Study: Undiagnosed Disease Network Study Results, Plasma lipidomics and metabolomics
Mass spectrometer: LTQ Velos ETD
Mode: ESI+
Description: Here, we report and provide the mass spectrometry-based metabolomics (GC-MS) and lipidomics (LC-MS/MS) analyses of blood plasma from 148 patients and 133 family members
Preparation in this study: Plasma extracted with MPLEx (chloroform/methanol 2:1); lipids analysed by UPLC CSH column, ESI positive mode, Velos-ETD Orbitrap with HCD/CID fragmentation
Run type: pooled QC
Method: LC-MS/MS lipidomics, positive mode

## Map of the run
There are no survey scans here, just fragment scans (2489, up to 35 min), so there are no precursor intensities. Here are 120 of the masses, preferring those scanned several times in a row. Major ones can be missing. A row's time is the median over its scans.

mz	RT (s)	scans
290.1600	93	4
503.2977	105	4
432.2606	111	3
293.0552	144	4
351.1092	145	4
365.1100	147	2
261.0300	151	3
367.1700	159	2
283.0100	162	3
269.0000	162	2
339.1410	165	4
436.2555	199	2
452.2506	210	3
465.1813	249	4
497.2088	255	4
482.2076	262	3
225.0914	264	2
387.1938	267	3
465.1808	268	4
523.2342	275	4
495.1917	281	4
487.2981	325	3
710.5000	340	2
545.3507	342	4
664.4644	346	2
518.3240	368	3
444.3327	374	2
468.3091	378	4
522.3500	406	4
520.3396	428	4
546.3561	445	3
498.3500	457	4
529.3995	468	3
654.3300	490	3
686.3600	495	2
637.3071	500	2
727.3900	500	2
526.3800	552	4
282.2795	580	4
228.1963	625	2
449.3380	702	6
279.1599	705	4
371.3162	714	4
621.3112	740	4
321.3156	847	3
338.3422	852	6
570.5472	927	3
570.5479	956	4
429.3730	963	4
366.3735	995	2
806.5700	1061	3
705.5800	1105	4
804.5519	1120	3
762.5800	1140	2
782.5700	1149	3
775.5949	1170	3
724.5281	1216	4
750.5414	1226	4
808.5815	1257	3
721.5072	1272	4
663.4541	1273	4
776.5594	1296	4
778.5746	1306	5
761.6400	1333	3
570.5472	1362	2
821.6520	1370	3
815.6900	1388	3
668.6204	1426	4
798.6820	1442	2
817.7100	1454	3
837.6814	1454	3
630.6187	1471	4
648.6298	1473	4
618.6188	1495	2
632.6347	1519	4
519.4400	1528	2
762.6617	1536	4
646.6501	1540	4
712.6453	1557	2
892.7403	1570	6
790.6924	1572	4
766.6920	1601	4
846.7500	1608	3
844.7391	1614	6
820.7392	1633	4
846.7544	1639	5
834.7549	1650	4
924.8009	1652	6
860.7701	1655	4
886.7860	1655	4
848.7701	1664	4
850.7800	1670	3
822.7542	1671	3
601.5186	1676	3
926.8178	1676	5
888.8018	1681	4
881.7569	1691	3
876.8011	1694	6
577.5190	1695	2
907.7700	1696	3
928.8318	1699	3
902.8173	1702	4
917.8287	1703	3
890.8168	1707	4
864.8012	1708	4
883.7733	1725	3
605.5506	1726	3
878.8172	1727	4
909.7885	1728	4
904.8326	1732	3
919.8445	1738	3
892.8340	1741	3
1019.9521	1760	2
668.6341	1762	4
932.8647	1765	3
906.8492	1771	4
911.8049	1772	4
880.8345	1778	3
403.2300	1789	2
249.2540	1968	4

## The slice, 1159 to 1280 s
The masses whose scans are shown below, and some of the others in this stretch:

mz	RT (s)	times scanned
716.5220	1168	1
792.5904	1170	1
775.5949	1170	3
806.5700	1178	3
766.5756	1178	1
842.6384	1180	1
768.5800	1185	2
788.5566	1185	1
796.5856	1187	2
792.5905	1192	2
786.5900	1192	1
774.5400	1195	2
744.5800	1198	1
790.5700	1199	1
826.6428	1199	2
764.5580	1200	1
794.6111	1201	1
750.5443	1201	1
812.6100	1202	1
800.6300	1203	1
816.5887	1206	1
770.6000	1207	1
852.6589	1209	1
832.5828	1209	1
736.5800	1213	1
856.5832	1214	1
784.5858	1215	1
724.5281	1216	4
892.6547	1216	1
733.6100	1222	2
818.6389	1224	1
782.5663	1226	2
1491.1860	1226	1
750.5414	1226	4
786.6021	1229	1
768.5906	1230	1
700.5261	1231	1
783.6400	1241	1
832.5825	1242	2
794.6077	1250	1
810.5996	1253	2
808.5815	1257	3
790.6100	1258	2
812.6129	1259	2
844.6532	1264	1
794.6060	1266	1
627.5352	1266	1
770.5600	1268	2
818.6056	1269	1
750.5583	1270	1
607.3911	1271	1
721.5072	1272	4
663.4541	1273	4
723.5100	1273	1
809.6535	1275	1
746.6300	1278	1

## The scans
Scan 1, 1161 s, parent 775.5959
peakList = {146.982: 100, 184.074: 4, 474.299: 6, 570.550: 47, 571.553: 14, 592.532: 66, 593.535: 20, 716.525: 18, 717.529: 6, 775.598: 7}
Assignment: Tentative composition C42H84N2O8P+. A better scan would help confirm this.

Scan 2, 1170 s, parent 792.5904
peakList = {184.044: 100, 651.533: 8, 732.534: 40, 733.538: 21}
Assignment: Tentative composition C46H83NO7P+. A better scan would help confirm this. Estimated probability 0.79.
Fragment ions:
733.538 C43H76NO6P+•
732.534 C43H75NO6P+ loss of C3H8O

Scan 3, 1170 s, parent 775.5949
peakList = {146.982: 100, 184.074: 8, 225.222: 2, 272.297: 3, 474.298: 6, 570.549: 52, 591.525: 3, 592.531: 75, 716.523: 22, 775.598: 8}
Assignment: Tentative composition C42H84N2O8P+. A better scan would help confirm this. Estimated probability 0.78.
Fragment ions:
775.598 precursor
716.523 C39H75NO8P+ loss of C3H9N
592.531 C37H70NO4+ loss of C5H14NO4P
474.298 C24H45NO6P+
184.074 C5H15NO4P+

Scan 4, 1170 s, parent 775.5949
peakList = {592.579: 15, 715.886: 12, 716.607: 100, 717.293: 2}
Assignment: Tentative composition C42H84N2O8P+. A better scan would help confirm this.

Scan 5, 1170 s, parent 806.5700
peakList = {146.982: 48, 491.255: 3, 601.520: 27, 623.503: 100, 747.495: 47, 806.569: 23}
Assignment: Likely the lipid PC 36:3 (C44H82NO8P, [M+Na]+). Estimated probability 0.83.
Fragment ions:
806.569 precursor
747.495 C41H73NaO8P+ loss of C3H9N
146.982 C2H5NaO4P+

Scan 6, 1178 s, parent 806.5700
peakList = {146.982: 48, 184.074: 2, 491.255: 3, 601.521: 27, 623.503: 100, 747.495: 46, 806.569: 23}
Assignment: Likely the lipid PC 36:3 (C44H82NO8P, [M+Na]+). Estimated probability 0.83.
Fragment ions:
806.569 precursor
747.495 C41H73NaO8P+ loss of C3H9N
146.982 C2H5NaO4P+

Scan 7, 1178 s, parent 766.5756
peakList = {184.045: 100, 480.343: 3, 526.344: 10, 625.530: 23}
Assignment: Tentative composition C44H81NO7P+. A better scan would help confirm this.

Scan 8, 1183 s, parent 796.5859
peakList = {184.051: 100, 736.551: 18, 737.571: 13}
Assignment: Tentative composition C45H83NO8P+. A better scan would help confirm this.

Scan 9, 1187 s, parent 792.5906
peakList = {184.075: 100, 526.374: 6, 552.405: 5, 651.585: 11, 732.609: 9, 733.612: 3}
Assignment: [M+H]+ of PC O-38:6, C46H82NO7P (rule-based lipid annotation).
Fragment ions:
651.585 C41H80O3P+ loss of C5H3NO4
552.405 C28H59NO7P+
184.075 C12H10NO+

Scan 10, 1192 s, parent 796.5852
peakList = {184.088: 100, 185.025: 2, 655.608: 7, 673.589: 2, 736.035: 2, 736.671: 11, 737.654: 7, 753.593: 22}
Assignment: Tentative composition C45H83NO8P+.

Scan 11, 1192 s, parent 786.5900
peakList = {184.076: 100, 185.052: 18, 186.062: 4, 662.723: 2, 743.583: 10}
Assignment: Tentative composition C44H83NO8P+. The selected precursor is its M+2 isotope peak. Estimated probability 0.51.

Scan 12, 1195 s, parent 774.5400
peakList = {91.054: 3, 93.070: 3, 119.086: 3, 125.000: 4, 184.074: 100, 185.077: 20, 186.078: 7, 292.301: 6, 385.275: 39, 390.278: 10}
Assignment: Composition C45H77NO7P+; not identified further. Estimated probability 0.99.
Fragment ions:
385.275 C25H37O3+
292.301 C20H38N+
184.074 C5H15NO4P+

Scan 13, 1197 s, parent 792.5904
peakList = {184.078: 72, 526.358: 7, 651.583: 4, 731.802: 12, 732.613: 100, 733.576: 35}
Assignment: Tentative composition C46H83NO7P+.

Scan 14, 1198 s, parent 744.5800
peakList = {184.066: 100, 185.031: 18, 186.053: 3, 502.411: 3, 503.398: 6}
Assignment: Tentative composition C42H81NO7P+. The selected precursor is its M+2 isotope peak.

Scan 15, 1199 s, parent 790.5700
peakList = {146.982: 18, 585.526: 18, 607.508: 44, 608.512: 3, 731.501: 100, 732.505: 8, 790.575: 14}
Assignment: Likely formula C44H82NO7P ([M+Na]+, ion C44H82NNaO7P+). Estimated probability 0.77. Likely class: Glycerophospholipids.
Fragment ions:
790.575 precursor
731.501 C41H73NaO7P+ loss of C3H9N
146.982 C2H5NaO4P+

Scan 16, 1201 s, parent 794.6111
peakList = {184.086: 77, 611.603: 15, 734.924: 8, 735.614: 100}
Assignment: Tentative composition C46H85NO7P+. A better scan would help confirm this.

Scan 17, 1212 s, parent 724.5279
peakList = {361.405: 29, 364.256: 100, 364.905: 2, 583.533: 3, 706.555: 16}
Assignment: Tentative composition C41H75NO7P+.

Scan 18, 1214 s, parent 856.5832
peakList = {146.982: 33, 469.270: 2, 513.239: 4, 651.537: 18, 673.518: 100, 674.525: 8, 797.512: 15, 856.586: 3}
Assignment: Tentatively the lipid PC 40:6 (C48H84NO8P, [M+Na]+). Estimated probability 0.61.
Fragment ions:
856.586 precursor
797.512 C45H75NaO8P+ loss of C3H9N
513.239 C27H39NaO6P+
146.982 C2H5NaO4P+

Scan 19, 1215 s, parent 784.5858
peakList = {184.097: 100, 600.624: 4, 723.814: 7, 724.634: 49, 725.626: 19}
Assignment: Likely formula C44H82NO8P ([M+H]+, ion C44H83NO8P+). Estimated probability 0.82. Likely class: Glycerophospholipids. A better scan would help confirm this.
Fragment ions:
184.097 C9H14NO3+

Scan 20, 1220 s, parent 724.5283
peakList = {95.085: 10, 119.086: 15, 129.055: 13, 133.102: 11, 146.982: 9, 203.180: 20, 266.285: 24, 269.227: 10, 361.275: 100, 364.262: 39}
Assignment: Composition C41H75NO7P+; not identified further. Estimated probability 1.00. Likely class: Glycerophospholipids.
Fragment ions:
361.275 C23H37O3+
269.227 C20H29+
266.285 C18H36N+
203.180 C15H23+
133.102 C10H13+
129.055 C6H9O3+
119.086 C9H11+
95.085 C7H11+

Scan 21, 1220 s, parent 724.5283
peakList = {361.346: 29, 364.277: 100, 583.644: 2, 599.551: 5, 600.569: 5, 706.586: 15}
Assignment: Tentative composition C41H75NO7P+. Estimated probability 0.87. Likely class: Glycerophospholipids. A better scan would help confirm this.
Fragment ions:
361.346 C25H45O+

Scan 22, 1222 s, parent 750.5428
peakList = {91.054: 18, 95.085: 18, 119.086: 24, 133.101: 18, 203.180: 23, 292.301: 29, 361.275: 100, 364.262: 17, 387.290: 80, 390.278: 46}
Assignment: Composition C43H77NO7P+; not identified further. Estimated probability 1.00. Likely class: Glycerophospholipids.
Fragment ions:
387.290 C25H39O3+
364.262 C18H39NO4P+
361.275 C23H37O3+
292.301 C20H38N+
203.180 C15H23+
133.101 C10H13+
119.086 C9H11+
95.085 C7H11+
91.054 C7H7+

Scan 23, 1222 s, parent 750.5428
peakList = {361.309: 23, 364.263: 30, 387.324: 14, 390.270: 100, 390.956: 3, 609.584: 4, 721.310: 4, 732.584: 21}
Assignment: Composition C43H77NO7P+; not identified further. Estimated probability 0.98. Likely class: Glycerophospholipids.
Fragment ions:
361.309 C24H41O2+

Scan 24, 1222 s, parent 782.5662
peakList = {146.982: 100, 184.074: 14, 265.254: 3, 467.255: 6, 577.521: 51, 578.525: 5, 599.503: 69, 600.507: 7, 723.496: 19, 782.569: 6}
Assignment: [M+Na]+ of PC 34:1, C42H82NO8P. Estimated probability 0.97.
Fragment ions:
782.569 precursor
723.496 C39H73NaO8P+ loss of C3H9N
577.521 C37H69O4+
467.255 C23H41NaO6P+
146.982 C2H5NaO4P+

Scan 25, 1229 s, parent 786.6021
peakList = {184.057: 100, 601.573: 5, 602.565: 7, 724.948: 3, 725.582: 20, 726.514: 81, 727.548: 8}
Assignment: Tentative composition C44H85NO8P+.

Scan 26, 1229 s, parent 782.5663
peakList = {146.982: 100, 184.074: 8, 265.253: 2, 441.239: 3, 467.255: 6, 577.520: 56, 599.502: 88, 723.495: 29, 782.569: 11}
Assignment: [M+Na]+ of PC 34:1, C42H82NO8P. Estimated probability 0.97.
Fragment ions:
782.569 precursor
723.495 C39H73NaO8P+ loss of C3H9N
467.255 C23H41NaO6P+
146.982 C2H5NaO4P+

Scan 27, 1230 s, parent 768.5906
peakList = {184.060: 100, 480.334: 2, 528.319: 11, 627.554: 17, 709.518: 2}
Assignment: Tentative composition C44H83NO7P+.

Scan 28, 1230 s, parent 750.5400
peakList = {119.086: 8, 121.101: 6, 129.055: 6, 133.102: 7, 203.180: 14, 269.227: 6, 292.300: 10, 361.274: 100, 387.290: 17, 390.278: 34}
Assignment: Composition C43H77NO7P+; not identified further. Estimated probability 1.00.
Fragment ions:
387.290 C25H39O3+
361.274 C23H37O3+
292.300 C20H38N+
269.227 C20H29+
203.180 C15H23+
133.102 C10H13+
129.055 C6H9O3+
121.101 C9H13+
119.086 C9H11+

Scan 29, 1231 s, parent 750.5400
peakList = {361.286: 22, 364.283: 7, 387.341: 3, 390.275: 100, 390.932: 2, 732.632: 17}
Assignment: Composition C43H77NO7P+; not identified further. A better scan would help confirm this.

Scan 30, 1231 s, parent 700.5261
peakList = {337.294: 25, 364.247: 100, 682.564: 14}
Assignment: Likely the lipid PE 34:1 (C39H76NO8P, [M+H-H2O]+). A better scan would help confirm this. Estimated probability 0.73.
Fragment ions:
364.247 C21H34NO4+

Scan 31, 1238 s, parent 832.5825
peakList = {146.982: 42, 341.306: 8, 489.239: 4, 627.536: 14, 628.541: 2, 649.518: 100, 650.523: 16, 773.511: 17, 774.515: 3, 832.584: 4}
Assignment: Tentatively the lipid PC 38:4 (C46H84NO8P, [M+Na]+). Estimated probability 0.50.
Fragment ions:
832.584 precursor
773.511 C43H75NaO8P+ loss of C3H9N
489.239 C25H39NaO6P+
341.306 C21H41O3+
146.982 C2H5NaO4P+

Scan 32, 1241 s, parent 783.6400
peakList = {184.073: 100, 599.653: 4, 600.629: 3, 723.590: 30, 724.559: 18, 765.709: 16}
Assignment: [M+H]+ of SM 40:3;O2, C45H87N2O6P (rule-based lipid annotation).
Fragment ions:
723.590 C43H82NO5P+•
184.073 C5H15NO4P+

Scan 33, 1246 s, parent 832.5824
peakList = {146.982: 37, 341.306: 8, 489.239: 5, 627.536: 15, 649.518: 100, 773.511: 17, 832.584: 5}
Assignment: Tentatively the lipid PC 38:4 (C46H84NO8P, [M+Na]+). Estimated probability 0.50.
Fragment ions:
832.584 precursor
773.511 C43H75NaO8P+ loss of C3H9N
489.239 C25H39NaO6P+
341.306 C21H41O3+
146.982 C2H5NaO4P+

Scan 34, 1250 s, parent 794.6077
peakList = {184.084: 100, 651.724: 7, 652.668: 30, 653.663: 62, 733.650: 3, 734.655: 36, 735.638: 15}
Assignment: Tentative composition C46H85NO7P+. A better scan would help confirm this. Some main peaks are unassigned, so the spectrum may be mixed.

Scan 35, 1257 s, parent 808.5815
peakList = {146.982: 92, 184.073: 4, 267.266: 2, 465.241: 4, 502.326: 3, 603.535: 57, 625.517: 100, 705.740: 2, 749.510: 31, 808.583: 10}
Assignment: Tentative composition C44H84NNaO8P+. Estimated probability 0.64.
Fragment ions:
808.583 precursor
749.510 C41H75NaO8P+ loss of C3H9N
146.982 C2H5NaO4P+

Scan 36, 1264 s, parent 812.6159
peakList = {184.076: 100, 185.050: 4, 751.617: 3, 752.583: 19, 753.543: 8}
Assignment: Likely formula C46H86NO8P ([M+H]+, ion C46H87NO8P+). Estimated probability 0.90. Likely class: Glycerophospholipids.
Fragment ions:
753.543 C43H78O8P+ loss of C3H9N
184.076 C12H10NO+

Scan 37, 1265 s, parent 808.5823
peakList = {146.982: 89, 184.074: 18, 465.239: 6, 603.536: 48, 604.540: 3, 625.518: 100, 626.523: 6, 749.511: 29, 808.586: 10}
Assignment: Composition C44H84NNaO8P+; not identified further. Estimated probability 0.95. Likely class: Glycerophospholipids.
Fragment ions:
808.586 precursor
749.511 C41H75NaO8P+ loss of C3H9N
465.239 C23H39NaO6P+
146.982 C2H5NaO4P+

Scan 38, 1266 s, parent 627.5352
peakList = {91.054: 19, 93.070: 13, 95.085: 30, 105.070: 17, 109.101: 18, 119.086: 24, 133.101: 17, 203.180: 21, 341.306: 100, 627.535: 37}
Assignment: Likely formula C41H72O5 ([M+H-H2O]+, ion C41H71O4+). Estimated probability 0.95. Likely class: Glycerolipids.
Fragment ions:
627.535 precursor
341.306 C21H41O3+
203.180 C15H23+
133.101 C10H13+
119.086 C9H11+
109.101 C8H13+
105.070 C8H9+
95.085 C7H11+
93.070 C7H9+
91.054 C7H7+

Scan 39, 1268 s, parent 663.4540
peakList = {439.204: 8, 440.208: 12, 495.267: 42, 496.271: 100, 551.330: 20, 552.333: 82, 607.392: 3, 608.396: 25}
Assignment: [M+H]+ of C42H63O4P, probably Tris(2,4-di-tert-butylphenyl)phosphate, CC(C)(C)c1ccc(OP(=O)(Oc2ccc(C(C)(C)C)cc2C(C)(C)C)Oc2ccc(C(C)(C)C)cc2C(C)(C)C)c(C(C)(C)C)c1.

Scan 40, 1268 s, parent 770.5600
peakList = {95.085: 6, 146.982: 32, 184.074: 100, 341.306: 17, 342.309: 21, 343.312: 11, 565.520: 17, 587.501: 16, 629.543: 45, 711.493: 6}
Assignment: Neutral losses: C2H8NO4P to 629.543. Fragments with one fitting formula: 95.085 C7H11+.

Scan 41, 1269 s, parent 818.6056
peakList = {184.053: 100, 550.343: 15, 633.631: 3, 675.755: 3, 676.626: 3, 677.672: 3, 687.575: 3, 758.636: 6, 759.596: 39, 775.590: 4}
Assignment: Likely the lipid PC O-40:7 (C48H84NO7P, [M+H]+). A better scan would help confirm this. Estimated probability 0.79.
Fragment ions:
759.596 C46H82NO5P+•
550.343 C31H51O6P+•

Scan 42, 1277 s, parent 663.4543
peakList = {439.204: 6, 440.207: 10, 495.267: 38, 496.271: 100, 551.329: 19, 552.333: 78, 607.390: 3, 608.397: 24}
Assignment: [M+H]+ of C42H63O4P, probably Tris(2,4-di-tert-butylphenyl)phosphate, CC(C)(C)c1ccc(OP(=O)(Oc2ccc(C(C)(C)C)cc2C(C)(C)C)Oc2ccc(C(C)(C)C)cc2C(C)(C)C)c(C(C)(C)C)c1.

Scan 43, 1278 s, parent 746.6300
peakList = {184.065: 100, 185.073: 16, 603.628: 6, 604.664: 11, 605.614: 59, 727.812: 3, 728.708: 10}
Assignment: Tentative composition C42H86N2O6P+. The selected precursor is its M+1 isotope peak. Estimated probability 0.58.

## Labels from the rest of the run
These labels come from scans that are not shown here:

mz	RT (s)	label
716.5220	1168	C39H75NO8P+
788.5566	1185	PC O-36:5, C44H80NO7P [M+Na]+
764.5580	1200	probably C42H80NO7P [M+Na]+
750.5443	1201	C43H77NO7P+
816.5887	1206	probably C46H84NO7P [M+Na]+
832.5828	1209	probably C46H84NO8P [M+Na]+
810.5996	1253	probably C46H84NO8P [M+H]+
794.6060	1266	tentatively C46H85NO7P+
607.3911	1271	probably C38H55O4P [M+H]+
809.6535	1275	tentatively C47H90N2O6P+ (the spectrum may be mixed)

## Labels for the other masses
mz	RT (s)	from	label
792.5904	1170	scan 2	tentatively C46H83NO7P+
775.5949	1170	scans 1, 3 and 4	tentatively C42H84N2O8P+
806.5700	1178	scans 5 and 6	likely PC 36:3, C44H82NO8P [M+Na]+
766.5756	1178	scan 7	tentatively C44H81NO7P+
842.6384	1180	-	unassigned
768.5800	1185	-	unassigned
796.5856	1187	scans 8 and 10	tentatively C45H83NO8P+
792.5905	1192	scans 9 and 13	PC O-38:6, C46H82NO7P [M+H]+
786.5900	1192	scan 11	perhaps an isotope peak of C44H83NO8P+
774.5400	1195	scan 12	C45H77NO7P+
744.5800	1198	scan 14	perhaps an isotope peak of C42H81NO7P+
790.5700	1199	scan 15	probably C44H82NO7P [M+Na]+
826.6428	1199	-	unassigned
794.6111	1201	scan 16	tentatively C46H85NO7P+
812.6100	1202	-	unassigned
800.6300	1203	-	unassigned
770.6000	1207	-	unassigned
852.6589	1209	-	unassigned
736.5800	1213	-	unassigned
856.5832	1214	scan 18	tentatively PC 40:6, C48H84NO8P [M+Na]+
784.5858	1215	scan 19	probably C44H82NO8P [M+H]+
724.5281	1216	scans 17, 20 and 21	tentatively C41H75NO7P+
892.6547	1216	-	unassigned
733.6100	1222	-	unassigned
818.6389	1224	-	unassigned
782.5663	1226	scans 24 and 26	PC 34:1, C42H82NO8P [M+Na]+
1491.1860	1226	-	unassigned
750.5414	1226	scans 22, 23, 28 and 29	C43H77NO7P+
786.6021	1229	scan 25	tentatively C44H85NO8P+
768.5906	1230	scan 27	tentatively C44H83NO7P+
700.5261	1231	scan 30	likely PE 34:1, C39H76NO8P [M+H-H2O]+
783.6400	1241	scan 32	SM 40:3;O2, C45H87N2O6P [M+H]+
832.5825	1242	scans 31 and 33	tentatively PC 38:4, C46H84NO8P [M+Na]+
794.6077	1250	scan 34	tentatively C46H85NO7P+ (the spectrum may be mixed)
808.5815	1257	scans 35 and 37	tentatively C44H84NNaO8P+
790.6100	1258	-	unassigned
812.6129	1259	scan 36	probably C46H86NO8P [M+H]+
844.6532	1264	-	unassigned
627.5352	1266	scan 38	probably C41H72O5 [M+H-H2O]+
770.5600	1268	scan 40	unassigned
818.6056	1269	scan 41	likely PC O-40:7, C48H84NO7P [M+H]+
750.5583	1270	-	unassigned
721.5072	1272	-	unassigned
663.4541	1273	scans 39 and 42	likely Tris(2,4-di-tert-butylphenyl)phosphate, C42H63O4P [M+H]+, usually a lab contaminant
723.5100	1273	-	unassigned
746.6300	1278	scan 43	perhaps an isotope peak of C42H86N2O6P+